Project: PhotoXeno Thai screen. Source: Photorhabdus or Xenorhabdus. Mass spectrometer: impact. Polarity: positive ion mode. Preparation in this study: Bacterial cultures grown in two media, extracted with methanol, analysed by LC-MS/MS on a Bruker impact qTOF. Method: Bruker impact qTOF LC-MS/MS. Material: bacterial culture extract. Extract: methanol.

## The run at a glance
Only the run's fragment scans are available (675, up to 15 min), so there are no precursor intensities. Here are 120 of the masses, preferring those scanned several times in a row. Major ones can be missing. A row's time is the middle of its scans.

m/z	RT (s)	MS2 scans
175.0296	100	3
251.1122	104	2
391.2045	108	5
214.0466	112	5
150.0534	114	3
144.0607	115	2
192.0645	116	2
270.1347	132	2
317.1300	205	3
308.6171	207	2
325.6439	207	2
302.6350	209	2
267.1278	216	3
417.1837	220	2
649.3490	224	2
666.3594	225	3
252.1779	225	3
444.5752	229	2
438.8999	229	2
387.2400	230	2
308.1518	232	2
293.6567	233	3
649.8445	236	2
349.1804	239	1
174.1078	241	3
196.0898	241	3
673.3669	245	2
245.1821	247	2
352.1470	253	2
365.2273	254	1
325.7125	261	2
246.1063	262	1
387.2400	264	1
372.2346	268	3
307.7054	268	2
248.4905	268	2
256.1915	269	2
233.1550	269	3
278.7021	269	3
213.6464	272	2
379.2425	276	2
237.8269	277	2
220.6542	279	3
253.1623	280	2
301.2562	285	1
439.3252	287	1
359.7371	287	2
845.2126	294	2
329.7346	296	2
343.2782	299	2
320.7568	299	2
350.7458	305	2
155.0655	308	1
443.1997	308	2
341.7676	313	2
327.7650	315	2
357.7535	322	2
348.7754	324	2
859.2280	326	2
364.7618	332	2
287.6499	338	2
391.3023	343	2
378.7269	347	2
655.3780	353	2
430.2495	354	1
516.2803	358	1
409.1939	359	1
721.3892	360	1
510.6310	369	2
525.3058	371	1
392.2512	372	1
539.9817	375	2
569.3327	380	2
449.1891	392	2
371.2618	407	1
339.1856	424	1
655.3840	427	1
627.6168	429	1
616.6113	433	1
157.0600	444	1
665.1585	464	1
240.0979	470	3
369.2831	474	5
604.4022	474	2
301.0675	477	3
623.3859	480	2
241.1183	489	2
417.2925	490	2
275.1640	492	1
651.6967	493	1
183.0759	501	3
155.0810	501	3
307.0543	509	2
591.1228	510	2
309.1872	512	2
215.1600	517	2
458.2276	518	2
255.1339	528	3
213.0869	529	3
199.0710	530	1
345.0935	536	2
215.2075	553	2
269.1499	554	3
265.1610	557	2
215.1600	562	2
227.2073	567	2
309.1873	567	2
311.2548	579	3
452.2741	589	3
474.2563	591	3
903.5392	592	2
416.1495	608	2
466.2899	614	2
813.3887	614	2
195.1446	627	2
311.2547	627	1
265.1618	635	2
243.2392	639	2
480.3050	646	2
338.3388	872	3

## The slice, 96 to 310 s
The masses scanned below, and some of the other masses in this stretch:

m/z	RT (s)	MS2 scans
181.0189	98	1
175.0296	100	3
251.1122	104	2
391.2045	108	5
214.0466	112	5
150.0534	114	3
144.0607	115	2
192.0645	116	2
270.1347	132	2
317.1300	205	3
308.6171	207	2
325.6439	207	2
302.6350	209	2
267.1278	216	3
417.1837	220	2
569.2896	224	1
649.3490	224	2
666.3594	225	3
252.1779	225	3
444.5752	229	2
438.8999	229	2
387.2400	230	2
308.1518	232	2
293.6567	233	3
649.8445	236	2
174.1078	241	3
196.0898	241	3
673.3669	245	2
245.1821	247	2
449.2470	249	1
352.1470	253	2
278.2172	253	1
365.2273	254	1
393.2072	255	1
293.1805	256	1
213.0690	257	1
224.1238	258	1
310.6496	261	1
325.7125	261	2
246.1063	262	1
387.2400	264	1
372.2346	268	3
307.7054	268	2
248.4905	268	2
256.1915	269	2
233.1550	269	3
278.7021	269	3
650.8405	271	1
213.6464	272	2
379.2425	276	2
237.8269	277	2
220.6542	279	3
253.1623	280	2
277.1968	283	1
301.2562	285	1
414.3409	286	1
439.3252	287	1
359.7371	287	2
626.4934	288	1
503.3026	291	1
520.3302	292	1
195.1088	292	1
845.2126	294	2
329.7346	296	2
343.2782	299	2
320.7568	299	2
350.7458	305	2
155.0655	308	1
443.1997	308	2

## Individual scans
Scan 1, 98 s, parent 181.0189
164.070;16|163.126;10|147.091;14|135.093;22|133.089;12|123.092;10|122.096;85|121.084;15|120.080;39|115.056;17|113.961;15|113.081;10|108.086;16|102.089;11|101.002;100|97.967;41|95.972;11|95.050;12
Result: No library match. No confident formula.

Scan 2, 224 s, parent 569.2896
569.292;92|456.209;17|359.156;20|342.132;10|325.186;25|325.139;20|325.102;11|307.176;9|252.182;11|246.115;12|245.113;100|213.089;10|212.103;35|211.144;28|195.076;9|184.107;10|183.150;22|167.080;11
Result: C25H41N6O9+; most likely C25H40N6O9 as [M+H]+. No structure assigned. (p = 0.95). Likely class: Peptidomimetics.
Annotated peaks:
  167.080 C8H11N2O2+
  183.150 C10H19N2O+
  184.107 C8H14N3O2+
  195.076 C9H11N2O3+
  211.144 C11H19N2O2+
  325.102 C14H17N2O7+
  325.139 C15H21N2O6+
  569.292 C25H41N6O9+ (precursor)

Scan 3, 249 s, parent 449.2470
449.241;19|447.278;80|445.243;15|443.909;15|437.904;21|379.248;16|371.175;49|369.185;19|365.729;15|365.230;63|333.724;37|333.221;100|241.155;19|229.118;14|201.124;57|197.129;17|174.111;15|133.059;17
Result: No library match. No confident formula.

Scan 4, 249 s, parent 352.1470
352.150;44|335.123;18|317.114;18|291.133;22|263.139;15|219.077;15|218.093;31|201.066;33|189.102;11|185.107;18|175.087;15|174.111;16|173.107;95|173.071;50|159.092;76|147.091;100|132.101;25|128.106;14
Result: Tentatively Cc1cc2nc(C(N)=O)c(=O)n(CC(O)C(O)C(O)CO)c2cc1C (C16H21N3O6, [M+H]+). (p = 0.60).
Annotated peaks:
  128.106 C7H14NO+
  132.101 C6H14NO2+
  147.091 C9H11N2+
  159.092 C10H11N2+ (loss of C6H11NO6)
  173.071 C10H9N2O+ (loss of C6H13NO5)
  173.107 C11H13N2+ (loss of C5H9NO6)
  175.087 C10H11N2O+ (loss of C6H11NO5)
  185.107 C12H13N2+ (loss of C4H9NO6)
  189.102 C11H13N2O+ (loss of C5H9NO5)
  201.066 C11H9N2O2+ (loss of C5H13NO4)
  263.139 C14H19N2O3+ (loss of C2H3NO3)
  291.133 C15H19N2O4+ (loss of CH3NO2)
  317.114 C16H17N2O5+ (loss of H2O + NH3)
  335.123 C16H19N2O6+ (loss of NH3)
  352.150 C16H22N3O6+ (precursor)
Chance of each structure for C16H21N3O6 [M+H]+:
  Cc1cc2nc(C(N)=O)c(=O)n(CC(O)C(O)C(O)CO)c2cc1C (60%)
  Cc1ccc2nc(C(N)=O)c(=O)n(CC(O)C(O)C(O)CO)c2c1C (8%)
  other (32%)

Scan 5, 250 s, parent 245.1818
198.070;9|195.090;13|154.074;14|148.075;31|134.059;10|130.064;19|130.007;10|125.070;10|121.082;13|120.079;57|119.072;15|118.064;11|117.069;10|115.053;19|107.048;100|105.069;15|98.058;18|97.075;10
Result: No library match. Tentative formulas, best first: C12H25N2O3+ 0.08.

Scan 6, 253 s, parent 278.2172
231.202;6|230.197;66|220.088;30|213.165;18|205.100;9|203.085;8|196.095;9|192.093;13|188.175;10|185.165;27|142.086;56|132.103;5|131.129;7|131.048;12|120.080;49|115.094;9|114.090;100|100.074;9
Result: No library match. Tentative formulas, best first: C11H28N5O3+ 0.10. Low-mass fragments fit 131.129 C5H15N4+.

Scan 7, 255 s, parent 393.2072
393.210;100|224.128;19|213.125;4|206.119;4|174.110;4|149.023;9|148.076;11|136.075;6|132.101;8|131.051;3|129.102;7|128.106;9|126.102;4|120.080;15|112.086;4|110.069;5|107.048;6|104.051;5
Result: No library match. No confident formula.

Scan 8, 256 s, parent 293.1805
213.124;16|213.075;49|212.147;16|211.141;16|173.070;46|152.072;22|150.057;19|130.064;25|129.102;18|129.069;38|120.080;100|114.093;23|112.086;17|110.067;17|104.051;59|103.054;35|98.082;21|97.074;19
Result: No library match. No confident formula.

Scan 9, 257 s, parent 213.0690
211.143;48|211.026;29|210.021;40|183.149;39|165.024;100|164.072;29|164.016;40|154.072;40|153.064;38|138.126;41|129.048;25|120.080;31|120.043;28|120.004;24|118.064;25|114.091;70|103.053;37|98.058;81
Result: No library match. Tentative formulas, best first: C9H13N2O2S+ 0.39.

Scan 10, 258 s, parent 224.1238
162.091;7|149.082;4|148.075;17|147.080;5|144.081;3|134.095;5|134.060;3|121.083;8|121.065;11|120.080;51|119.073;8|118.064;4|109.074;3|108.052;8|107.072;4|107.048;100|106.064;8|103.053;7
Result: Best ion formula, uncertain: C12H18NO3+. This scan alone may not settle the call. (p = 0.71).
Annotated peaks:
  103.053 C8H7+ (loss of C4H11NO3)
  106.064 C7H8N+ (loss of C5H10O3)
  107.048 C7H7O+ (loss of C5H11NO2)
  118.064 C8H8N+ (loss of C4H10O3)
  120.080 C8H10N+ (loss of C4H8O3)
  121.065 C8H9O+ (loss of C4H9NO2)
  134.095 C9H12N+ (loss of C3H6O3)
  147.080 C10H11O+ (loss of C2H7NO2)
  148.075 C9H10NO+ (loss of C3H8O2)
  162.091 C10H12NO+ (loss of C2H6O2)

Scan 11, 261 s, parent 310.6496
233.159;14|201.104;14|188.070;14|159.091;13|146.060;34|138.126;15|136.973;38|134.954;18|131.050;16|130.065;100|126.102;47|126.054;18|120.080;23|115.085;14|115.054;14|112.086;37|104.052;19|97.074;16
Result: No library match. No confident formula.

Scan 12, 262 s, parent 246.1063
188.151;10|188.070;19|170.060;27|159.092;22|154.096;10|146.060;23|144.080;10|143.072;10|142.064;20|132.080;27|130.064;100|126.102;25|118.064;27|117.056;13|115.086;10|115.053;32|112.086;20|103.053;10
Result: Best ion formula, uncertain: C12H17NNaO3+. Another ion of the same compound would help confirm this. (p = 0.65).
Annotated peaks:
  103.053 C8H7+ (loss of C4H10NNaO3)
  115.053 C9H7+
  118.064 C8H8N+ (loss of C4H9NaO3)
  130.064 C9H8N+
  132.080 C9H10N+ (loss of C3H7NaO3)
  142.064 C10H8N+
  144.080 C10H10N+
  146.060 C9H8NO+

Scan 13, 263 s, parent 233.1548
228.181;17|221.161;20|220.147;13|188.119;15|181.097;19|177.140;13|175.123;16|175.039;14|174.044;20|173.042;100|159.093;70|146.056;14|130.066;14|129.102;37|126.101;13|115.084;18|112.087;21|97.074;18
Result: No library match. No confident formula.

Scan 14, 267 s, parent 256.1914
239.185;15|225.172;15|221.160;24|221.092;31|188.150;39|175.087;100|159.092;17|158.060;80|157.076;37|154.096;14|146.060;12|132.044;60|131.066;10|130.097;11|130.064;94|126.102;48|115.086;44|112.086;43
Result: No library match. No confident formula.

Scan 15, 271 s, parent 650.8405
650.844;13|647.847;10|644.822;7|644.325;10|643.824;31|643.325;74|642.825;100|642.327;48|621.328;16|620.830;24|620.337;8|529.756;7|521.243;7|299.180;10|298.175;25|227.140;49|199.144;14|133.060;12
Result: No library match. No confident formula. Neutral losses: CH2O to 620.830.

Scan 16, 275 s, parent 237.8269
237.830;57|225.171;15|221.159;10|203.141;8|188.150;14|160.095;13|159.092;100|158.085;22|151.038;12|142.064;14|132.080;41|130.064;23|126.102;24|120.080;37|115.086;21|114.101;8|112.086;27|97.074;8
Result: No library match. No confident formula.

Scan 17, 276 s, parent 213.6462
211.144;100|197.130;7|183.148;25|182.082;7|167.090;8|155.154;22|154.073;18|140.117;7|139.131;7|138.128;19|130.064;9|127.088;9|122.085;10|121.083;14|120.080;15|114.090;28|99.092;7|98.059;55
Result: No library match. No confident formula.

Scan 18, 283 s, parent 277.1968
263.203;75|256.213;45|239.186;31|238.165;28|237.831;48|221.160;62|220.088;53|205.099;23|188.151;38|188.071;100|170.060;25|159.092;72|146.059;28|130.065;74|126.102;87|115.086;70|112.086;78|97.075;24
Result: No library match. No confident formula. Low-mass fragments fit 115.086 C5H11N2O+.

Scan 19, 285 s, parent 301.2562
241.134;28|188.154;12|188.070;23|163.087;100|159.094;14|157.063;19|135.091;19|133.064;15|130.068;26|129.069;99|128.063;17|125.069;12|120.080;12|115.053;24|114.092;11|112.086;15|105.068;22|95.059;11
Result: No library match. No confident formula.

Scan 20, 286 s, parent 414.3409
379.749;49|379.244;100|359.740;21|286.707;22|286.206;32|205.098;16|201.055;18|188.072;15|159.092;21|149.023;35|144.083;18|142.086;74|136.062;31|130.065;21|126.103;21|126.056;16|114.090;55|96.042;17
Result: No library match. No confident formula. Low-mass fragments fit 126.056 C6H8NO2+.

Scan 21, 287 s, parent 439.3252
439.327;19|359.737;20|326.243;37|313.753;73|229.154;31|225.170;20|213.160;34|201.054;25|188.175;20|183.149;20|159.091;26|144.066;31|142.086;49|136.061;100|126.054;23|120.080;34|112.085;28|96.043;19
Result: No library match. No confident formula.

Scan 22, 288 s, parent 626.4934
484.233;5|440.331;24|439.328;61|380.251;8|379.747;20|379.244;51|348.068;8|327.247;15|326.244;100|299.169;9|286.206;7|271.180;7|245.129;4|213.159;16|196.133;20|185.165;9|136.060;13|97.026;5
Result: C32H64N7O5+; most likely C32H63N7O5 as [M+H]+. No structure assigned. (p = 0.72).
Annotated peaks:
  185.165 C10H21N2O+
  196.133 C11H18NO2+
  213.159 C11H21N2O2+
  271.180 C17H23N2O+
  299.169 C13H23N4O4+
  379.244 C22H35O5+
  380.251 C20H34N3O4+
  439.328 C23H43N4O4+ (loss of C9H21N3O)

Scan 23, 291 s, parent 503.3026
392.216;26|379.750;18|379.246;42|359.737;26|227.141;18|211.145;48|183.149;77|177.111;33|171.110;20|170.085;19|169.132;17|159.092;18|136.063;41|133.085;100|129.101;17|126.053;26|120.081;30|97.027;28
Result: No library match. No confident formula.

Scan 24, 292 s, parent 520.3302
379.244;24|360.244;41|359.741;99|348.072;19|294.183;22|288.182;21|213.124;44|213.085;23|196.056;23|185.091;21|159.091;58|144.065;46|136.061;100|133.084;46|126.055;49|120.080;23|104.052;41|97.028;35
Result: Best ion formula, uncertain: C22H50NO12+. This scan alone may not settle the call. (p = 0.74).
Annotated peaks:
  97.028 C5H5O2+
  133.084 C6H13O3+
  213.124 C15H17O+

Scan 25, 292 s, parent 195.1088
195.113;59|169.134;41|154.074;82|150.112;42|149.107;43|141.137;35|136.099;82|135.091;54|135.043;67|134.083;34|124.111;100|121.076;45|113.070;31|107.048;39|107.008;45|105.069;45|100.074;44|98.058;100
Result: Possibly a dimer of the ion at 98.058. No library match. No confident formula.

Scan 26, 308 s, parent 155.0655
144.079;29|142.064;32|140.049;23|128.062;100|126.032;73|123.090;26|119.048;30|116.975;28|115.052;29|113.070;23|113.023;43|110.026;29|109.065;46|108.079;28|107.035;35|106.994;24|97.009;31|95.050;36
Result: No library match. No confident formula.

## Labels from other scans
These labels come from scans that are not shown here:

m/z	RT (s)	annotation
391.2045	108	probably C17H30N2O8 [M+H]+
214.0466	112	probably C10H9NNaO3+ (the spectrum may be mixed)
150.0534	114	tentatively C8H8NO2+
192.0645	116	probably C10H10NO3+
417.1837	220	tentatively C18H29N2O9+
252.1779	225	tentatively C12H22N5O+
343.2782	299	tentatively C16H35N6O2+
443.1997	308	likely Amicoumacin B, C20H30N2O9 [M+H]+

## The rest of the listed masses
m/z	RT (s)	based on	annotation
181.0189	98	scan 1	no label
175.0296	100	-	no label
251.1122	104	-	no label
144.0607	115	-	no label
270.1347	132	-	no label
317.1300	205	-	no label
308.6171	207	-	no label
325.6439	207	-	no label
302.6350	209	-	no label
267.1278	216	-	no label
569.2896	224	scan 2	probably C25H40N6O9 [M+H]+
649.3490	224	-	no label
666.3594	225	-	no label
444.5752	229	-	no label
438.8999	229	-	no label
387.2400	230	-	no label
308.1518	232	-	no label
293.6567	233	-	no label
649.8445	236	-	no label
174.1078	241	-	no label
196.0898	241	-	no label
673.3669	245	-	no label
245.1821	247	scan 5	no label
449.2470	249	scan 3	no label
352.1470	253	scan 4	tentatively Cc1cc2nc(C(N)=O)c(=O)n(CC(O)C(O)C(O)CO)c2cc1C, C16H21N3O6 [M+H]+
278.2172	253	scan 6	no label
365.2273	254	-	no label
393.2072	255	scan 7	no label
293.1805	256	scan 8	no label
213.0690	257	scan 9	no label
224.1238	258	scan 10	tentatively C12H18NO3+
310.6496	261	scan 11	no label
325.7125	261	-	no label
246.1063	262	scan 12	tentatively C12H17NNaO3+
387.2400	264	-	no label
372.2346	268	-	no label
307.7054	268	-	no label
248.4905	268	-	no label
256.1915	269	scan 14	no label
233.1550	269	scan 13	no label
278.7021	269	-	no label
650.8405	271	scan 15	no label
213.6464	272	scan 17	no label
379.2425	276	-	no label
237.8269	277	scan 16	no label
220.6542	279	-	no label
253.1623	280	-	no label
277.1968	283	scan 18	no label
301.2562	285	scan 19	no label
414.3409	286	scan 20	no label
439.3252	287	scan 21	no label
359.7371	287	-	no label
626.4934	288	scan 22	probably C32H63N7O5 [M+H]+
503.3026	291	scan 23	no label
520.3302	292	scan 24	tentatively C22H50NO12+
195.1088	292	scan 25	no label
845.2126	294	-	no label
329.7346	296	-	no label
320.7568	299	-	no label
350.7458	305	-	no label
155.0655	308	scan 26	no label